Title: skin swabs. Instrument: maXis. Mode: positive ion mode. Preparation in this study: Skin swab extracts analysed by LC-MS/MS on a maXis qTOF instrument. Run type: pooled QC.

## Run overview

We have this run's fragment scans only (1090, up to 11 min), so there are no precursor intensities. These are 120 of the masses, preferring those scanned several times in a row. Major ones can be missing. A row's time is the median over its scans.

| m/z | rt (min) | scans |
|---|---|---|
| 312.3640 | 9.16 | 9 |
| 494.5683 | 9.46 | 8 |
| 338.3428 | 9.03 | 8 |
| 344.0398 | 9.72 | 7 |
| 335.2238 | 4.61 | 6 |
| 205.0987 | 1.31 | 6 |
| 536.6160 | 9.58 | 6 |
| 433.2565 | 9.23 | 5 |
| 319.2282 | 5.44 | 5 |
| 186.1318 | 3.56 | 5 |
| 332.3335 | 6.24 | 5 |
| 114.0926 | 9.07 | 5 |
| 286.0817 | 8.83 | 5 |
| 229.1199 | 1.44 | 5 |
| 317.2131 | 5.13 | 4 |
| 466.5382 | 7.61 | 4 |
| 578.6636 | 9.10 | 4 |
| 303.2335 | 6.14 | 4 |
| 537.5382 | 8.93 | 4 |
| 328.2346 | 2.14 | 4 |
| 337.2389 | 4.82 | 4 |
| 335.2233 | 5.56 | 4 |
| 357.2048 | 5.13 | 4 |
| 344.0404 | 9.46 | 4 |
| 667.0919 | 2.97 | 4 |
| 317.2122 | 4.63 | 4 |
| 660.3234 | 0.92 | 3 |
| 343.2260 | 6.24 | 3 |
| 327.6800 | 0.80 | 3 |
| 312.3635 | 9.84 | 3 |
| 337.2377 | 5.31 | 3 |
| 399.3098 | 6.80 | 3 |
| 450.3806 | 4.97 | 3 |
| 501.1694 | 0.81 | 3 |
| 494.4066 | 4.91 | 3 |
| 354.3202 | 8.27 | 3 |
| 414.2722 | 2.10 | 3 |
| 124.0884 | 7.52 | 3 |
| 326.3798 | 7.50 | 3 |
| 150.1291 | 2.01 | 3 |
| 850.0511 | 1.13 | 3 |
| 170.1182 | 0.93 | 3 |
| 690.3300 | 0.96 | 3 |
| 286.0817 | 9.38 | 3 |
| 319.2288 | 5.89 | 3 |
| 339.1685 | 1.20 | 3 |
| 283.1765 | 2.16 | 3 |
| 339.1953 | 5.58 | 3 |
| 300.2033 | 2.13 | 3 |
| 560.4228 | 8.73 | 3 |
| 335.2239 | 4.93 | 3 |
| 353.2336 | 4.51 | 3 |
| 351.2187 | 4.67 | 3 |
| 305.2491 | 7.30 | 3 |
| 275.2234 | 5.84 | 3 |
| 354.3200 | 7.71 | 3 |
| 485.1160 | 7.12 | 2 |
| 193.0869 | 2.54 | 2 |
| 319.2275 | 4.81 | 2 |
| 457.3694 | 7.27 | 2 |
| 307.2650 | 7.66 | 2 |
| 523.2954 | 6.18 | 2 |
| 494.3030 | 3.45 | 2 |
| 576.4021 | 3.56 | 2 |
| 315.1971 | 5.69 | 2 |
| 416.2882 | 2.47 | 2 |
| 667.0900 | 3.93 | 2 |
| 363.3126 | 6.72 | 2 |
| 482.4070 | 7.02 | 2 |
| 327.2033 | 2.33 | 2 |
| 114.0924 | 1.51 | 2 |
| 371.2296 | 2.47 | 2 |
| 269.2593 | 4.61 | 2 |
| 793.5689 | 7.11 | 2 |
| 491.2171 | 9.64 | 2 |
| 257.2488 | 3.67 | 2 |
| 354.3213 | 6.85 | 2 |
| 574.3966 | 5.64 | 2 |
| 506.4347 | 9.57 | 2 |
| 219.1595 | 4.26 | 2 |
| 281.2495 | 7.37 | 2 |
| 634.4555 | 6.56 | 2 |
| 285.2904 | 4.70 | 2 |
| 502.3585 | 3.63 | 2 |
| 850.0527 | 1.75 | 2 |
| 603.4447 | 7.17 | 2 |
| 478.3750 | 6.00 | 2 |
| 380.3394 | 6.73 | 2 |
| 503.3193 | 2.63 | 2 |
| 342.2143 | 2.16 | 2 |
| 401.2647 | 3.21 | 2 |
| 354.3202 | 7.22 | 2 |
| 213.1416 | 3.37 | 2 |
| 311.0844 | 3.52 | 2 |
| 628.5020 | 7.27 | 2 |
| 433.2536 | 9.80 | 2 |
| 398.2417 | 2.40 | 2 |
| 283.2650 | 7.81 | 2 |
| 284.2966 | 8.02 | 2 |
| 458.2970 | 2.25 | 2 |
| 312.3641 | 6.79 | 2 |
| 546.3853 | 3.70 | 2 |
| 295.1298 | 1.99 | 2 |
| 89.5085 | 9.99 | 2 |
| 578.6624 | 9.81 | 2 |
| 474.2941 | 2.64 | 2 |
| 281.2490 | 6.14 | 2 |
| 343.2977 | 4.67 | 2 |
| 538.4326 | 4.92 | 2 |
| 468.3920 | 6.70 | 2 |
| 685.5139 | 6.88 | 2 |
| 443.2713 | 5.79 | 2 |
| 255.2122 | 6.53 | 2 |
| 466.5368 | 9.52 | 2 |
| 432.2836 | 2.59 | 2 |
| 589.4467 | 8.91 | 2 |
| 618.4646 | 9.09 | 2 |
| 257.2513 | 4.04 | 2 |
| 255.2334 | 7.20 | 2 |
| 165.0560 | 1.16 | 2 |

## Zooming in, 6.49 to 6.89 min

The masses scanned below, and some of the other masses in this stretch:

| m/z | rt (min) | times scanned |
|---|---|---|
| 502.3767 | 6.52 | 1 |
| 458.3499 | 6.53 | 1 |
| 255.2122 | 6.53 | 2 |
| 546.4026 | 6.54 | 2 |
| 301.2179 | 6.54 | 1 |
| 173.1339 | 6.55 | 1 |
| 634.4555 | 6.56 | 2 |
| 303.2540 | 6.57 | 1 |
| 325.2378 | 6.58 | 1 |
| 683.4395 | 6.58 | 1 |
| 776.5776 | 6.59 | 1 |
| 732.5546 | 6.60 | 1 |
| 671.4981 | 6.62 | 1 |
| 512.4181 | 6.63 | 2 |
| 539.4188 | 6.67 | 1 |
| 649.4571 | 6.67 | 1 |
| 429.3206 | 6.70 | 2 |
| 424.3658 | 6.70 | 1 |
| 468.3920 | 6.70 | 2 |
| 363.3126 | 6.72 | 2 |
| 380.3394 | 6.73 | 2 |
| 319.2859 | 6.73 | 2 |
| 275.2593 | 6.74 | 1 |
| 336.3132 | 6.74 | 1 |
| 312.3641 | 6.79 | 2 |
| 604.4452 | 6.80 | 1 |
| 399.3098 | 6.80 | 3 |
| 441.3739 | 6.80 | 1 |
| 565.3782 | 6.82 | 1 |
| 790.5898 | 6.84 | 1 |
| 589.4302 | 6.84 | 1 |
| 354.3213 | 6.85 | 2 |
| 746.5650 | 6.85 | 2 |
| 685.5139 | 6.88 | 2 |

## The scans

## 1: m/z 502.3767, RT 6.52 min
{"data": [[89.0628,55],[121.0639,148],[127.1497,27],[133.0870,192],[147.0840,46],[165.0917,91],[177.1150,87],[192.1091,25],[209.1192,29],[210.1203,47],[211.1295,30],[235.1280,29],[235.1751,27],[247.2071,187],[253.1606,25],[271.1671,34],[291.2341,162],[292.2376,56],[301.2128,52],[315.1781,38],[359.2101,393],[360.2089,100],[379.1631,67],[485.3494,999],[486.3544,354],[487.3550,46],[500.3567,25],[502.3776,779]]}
C27H52NO7+; most likely C27H48O7 as [M+NH4]+. No structure assigned. Confidence 0.82.
Fragment ions:
  121.0639 C8H9O+
  165.0917 C10H13O2+
  247.2071 C17H27O+
  359.2101 C18H31O7+ (C9H21N lost)
  485.3494 C27H49O7+ (NH3 lost)
  502.3776 C27H52NO7+ precursor
Candidates for C27H48O7 [M+NH4]+, with the chance of each:
  CCCCCCC(C)(C)c1ccc(OCCOCCOCCOCCOCCOCCO)cc1 (0.50)
  not listed (0.50)

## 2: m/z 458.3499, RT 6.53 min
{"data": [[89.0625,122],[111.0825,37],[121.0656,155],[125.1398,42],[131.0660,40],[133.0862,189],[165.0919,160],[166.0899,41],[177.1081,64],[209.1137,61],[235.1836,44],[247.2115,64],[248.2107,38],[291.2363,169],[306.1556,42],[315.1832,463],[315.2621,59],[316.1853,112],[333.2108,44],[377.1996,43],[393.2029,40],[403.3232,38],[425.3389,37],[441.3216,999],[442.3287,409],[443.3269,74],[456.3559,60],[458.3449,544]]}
Tentatively CCCCCCC(C)(C)c1ccc(OCCOCCOCCOCCOCCO)cc1 or a related isomer (C25H44O6, [M+NH4]+). Confidence 0.50. Class: Benzene and substituted derivatives.
Fragment ions:
  121.0656 C8H9O+
  165.0919 C10H13O2+
  315.1832 C16H27O6+ (C9H21N lost)
  441.3216 C25H45O6+ (NH3 lost)
  458.3449 C25H48NO6+ precursor
Candidates for C25H44O6 [M+NH4]+, with the chance of each:
  CCCCCCC(C)(C)c1ccc(OCCOCCOCCOCCOCCO)cc1 (0.42)
  CCCCCCCCCc1ccc(OCCOCCOCCOCCOCCO)cc1 (0.06)
  CCCCCC(C)(CC)c1ccc(OCCOCCOCCOCCOCCO)cc1 (0.04)
  not listed (0.48)

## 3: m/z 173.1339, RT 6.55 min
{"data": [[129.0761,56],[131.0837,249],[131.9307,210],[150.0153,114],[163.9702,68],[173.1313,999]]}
Composition C13H17+; not identified further. A better scan would help confirm this.

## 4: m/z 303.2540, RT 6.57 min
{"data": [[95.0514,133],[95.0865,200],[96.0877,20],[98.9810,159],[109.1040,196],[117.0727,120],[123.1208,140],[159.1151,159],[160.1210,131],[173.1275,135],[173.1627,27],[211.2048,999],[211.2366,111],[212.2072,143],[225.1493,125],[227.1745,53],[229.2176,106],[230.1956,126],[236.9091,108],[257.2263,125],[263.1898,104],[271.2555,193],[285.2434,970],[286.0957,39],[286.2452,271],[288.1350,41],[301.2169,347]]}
Composition C17H35O4+; not identified further. A better scan would help confirm this.

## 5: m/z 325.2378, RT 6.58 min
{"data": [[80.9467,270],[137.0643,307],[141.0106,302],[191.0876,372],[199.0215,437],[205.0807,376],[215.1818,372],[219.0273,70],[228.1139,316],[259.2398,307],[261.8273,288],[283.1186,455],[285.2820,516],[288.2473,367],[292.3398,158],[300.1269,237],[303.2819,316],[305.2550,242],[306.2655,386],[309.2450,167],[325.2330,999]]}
Ion formula probably C17H34NaO4+. Another ion of the same compound would help confirm this. Some main peaks are unassigned, so the spectrum may be mixed.

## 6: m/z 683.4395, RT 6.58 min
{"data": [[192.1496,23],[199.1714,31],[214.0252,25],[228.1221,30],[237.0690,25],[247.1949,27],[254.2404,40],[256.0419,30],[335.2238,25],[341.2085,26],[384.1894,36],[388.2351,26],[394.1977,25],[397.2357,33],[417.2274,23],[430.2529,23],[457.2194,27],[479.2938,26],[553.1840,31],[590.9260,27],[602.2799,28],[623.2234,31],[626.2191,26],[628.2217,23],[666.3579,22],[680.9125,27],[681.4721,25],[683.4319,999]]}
Ion formula probably C35H64NaO11+. Another ion of the same compound would help confirm this.

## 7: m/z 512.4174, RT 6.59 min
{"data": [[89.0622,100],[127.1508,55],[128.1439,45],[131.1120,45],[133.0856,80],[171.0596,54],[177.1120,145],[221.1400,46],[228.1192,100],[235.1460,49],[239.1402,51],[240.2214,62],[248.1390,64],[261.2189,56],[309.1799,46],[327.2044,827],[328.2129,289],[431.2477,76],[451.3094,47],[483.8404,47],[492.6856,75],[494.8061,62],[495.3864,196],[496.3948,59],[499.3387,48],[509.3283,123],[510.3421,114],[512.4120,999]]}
C26H58NO8+; most likely C26H54O8 as [M+NH4]+. No structure assigned. Confidence 0.73.
Fragment ions:
  133.0856 C6H13O3+
  177.1120 C8H17O4+
  221.1400 C10H21O5+
  261.2189 C18H29O+
  327.2044 C14H31O8+ (C12H27N lost)
  495.3864 C26H55O8+ (NH3 lost)
  512.4120 C26H58NO8+ precursor
Candidates for C26H54O8 [M+NH4]+, with the chance of each:
  Dodecylheptaglycol, CCCCCCCCCCCCOCCOCCOCCOCCOCCOCCOCCO (0.44)
  not listed (0.56)

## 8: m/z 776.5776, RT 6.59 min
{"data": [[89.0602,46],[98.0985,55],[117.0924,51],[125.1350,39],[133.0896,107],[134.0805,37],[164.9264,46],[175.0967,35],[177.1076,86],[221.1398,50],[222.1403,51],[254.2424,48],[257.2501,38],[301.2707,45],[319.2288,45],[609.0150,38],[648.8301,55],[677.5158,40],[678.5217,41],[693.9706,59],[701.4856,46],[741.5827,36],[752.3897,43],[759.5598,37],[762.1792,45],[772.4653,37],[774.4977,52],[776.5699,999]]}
Ion formula probably C38H82NO14+. A better scan would help confirm this.

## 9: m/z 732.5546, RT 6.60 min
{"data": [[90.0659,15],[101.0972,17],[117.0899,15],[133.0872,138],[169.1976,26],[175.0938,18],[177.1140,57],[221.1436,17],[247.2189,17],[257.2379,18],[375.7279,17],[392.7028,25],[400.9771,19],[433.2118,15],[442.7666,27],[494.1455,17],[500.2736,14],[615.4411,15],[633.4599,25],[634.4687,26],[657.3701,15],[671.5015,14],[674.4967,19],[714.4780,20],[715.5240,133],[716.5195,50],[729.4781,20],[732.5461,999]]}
Ion formula probably C36H78NO13+. A better scan would help confirm this. Confidence 0.70.
Fragment ions:
  101.0972 C6H13O+
  117.0899 C6H13O2+
  133.0872 C6H13O3+
  615.4411 C34H63O9+
  633.4599 C34H65O10+
  715.5240 C36H75O13+ (NH3 lost)
  716.5195 C35H74NO13+ (CH4 lost)
  732.5461 C36H78NO13+ precursor

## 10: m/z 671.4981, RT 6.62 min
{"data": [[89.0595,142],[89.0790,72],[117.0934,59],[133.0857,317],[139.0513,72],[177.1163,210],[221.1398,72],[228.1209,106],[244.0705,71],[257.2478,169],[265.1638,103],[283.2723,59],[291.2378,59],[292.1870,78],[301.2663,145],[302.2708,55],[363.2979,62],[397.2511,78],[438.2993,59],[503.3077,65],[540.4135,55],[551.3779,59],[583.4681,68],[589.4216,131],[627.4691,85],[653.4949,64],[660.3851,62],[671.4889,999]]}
Ion formula probably C34H71O12+. Another ion of the same compound would help confirm this.

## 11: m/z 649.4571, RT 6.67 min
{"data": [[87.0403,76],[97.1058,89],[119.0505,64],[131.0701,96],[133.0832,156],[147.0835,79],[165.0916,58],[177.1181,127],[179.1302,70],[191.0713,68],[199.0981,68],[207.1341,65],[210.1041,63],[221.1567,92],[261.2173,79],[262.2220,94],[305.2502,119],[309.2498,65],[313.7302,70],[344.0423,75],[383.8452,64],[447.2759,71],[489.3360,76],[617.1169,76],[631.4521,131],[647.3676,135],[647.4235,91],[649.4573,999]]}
Ion formula probably C32H66NaO11+. Another ion of the same compound would help confirm this.

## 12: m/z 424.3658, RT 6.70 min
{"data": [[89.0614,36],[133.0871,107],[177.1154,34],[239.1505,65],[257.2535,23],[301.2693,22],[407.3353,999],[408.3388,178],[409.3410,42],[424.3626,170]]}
[M+NH4]+ of C22H46O6; probably Laureth-5, CCCCCCCCCCCCOCCOCCOCCOCCOCCO or a near isomer. Confidence 0.81. Class: Organooxygen compounds.
Fragment ions:
  239.1505 C10H23O6+ (C12H27N lost)
  407.3353 C22H47O6+ (NH3 lost)
  424.3626 C22H50NO6+ precursor

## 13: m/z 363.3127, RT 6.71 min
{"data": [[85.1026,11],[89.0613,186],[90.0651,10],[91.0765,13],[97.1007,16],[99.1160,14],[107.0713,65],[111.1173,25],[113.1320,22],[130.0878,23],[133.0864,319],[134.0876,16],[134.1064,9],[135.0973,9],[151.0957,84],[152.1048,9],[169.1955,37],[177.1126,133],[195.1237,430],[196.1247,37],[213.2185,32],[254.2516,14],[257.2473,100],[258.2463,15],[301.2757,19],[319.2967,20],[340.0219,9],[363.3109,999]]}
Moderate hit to 3,6,9,12-Tetraoxatetracosan-1-ol, C(CO)OCCOCCOCCOCCCCCCCCCCCC; C20H42O5 as [M+H]+. The formula is firmer than the structure. Chain isomers are possible.
Fragment ions:
  151.0957 C6H15O4+
  169.1955 C12H25+ (C8H18O5 lost)
  195.1237 C8H19O5+ (C12H24 lost)
  213.2185 C14H29O+ (C6H14O4 lost)
  257.2473 C16H33O2+ (C4H10O3 lost)
  301.2757 C18H37O3+ (C2H6O2 lost)
  363.3109 C20H43O5+ precursor

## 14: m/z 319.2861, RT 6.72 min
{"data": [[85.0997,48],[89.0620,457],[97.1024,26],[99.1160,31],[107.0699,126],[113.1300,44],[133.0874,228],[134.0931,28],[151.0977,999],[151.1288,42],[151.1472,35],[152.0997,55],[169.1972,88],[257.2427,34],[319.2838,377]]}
Putatively Triethylene Glycol Monododecyl Ether (C18H38O4, [M+H]+): CCCCCCCCCCCCOCCOCCOCCO Chain, branch and double-bond positions are not determined.
Fragment ions:
  85.0997 C6H13+
  97.1024 C7H13+
  99.1160 C7H15+
  107.0699 C4H11O3+
  151.0977 C6H15O4+ (C12H24 lost)
  319.2838 C18H39O4+ precursor

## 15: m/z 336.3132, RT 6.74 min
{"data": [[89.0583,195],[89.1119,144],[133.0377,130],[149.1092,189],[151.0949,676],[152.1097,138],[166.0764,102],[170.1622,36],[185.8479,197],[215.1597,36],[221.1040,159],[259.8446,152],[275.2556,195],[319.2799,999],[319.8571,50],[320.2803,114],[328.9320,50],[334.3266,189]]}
Appears at about the same time as scan 14, and together they fit one molecule, C18H38O4, as [M+H]+ there and [M+NH4]+ here. The ion is then C18H42NO4+.

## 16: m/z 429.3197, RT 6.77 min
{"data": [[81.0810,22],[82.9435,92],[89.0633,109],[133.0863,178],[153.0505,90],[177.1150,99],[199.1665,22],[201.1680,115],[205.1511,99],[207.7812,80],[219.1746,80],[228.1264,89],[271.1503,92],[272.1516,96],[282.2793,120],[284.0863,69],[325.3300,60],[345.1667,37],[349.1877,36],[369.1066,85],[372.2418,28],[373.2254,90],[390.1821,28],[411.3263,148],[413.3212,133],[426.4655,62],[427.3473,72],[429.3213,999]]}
Appears at about the same time as scan 12, and the two masses fit one molecule, C22H46O6, as [M+NH4]+ there and [M+Na]+ here. So this ion is probably C22H46NaO6+.

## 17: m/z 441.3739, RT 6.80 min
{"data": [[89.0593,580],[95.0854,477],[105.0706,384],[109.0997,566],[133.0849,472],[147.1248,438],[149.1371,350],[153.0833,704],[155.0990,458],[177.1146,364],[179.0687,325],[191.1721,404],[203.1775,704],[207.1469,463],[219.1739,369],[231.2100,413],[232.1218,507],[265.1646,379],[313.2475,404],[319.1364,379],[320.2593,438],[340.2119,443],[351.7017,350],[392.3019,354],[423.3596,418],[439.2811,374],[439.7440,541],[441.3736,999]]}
Ion formula probably C30H49O2+. Some main peaks are unassigned, so the spectrum may be mixed.

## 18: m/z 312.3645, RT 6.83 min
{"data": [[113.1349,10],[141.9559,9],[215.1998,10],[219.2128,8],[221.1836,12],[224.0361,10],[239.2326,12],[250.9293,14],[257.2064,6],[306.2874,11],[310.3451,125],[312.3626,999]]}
Ion formula probably C21H46N+. A better scan would help confirm this.

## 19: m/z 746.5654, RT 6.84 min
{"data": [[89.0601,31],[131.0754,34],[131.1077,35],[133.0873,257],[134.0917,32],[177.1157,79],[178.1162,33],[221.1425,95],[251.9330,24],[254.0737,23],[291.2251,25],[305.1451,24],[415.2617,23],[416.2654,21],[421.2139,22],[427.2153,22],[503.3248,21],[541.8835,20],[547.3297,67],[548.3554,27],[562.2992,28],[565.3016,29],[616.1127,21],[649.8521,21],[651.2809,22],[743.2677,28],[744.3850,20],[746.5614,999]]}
Ion formula probably C37H80NO13+. Confidence 0.59.
Fragment ions:
  89.0601 C4H9O2+
  131.1077 C7H15O2+
  133.0873 C6H13O3+
  547.3297 C24H51O13+ (C13H29N lost)
  746.5614 C37H80NO13+ precursor

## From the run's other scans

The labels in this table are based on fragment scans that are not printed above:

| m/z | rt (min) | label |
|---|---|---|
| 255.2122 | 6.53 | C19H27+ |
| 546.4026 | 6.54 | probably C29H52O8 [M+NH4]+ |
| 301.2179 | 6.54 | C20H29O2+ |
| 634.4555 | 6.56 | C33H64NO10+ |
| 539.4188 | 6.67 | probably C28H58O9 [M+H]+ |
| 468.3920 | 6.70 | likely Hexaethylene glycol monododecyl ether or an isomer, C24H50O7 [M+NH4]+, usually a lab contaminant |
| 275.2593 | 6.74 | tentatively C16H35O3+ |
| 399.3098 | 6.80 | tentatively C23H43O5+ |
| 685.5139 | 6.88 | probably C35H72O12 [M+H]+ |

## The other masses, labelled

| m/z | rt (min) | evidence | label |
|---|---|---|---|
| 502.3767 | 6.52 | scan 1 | probably C27H48O7 [M+NH4]+ |
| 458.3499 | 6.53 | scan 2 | tentatively CCCCCCC(C)(C)c1ccc(OCCOCCOCCOCCOCCO)cc1 or an isomer, C25H44O6 [M+NH4]+, usually a lab contaminant |
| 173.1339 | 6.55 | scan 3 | probably C13H17+ |
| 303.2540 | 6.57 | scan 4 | probably C17H35O4+ |
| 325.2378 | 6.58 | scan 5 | tentatively C17H34NaO4+ (the spectrum may be mixed) |
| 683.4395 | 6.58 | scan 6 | tentatively C35H64NaO11+ |
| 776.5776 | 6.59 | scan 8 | tentatively C38H82NO14+ |
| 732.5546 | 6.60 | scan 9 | tentatively C36H78NO13+ |
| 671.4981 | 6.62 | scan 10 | tentatively C34H71O12+ |
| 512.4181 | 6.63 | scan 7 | probably C26H54O8 [M+NH4]+, in a PEG-type series, so probably a contaminant |
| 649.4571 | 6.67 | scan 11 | tentatively C32H66NaO11+ |
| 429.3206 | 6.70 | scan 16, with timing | probably [M+Na]+ of the molecule that gives 424.3658 (likely Laureth-5 or an isomer), usually a lab contaminant |
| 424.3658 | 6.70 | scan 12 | likely Laureth-5 or an isomer, C22H46O6 [M+NH4]+, usually a lab contaminant |
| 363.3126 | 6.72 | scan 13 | tentatively 3,6,9,12-Tetraoxatetracosan-1-ol or an isomer, C20H42O5 [M+H]+, usually a lab contaminant |
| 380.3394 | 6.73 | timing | probably [M+NH4]+ of the molecule that gives 363.3126 (tentatively 3,6,9,12-Tetraoxatetracosan-1-ol or an isomer), usually a lab contaminant |
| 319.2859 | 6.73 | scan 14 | putatively Triethylene Glycol Monododecyl Ether or an isomer, C18H38O4 [M+H]+, usually a lab contaminant |
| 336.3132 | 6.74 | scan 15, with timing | probably [M+NH4]+ of the molecule that gives 319.2859 (putatively Triethylene Glycol Monododecyl Ether or an isomer), usually a lab contaminant |
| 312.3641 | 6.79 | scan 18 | tentatively C21H46N+ |
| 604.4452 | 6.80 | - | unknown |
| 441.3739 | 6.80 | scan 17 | tentatively C30H49O2+ (the spectrum may be mixed) |
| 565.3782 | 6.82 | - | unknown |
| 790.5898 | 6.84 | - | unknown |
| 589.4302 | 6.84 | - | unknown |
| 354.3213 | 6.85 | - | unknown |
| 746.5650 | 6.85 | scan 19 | tentatively C37H80NO13+ |

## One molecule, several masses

- At 6.70 min, 2 masses probably come from one molecule, likely Laureth-5 or an isomer (C22H46O6), usually a lab contaminant: 424.3658 [M+NH4]+ and 429.3206 [M+Na]+.
- At 6.72 min, 2 masses probably come from one molecule, tentatively 3,6,9,12-Tetraoxatetracosan-1-ol or an isomer (C20H42O5), usually a lab contaminant: 363.3126 [M+H]+ and 380.3394 [M+NH4]+.
- At 6.73 min, 2 masses probably come from one molecule, putatively Triethylene Glycol Monododecyl Ether or an isomer (C18H38O4), usually a lab contaminant: 319.2859 [M+H]+ and 336.3132 [M+NH4]+.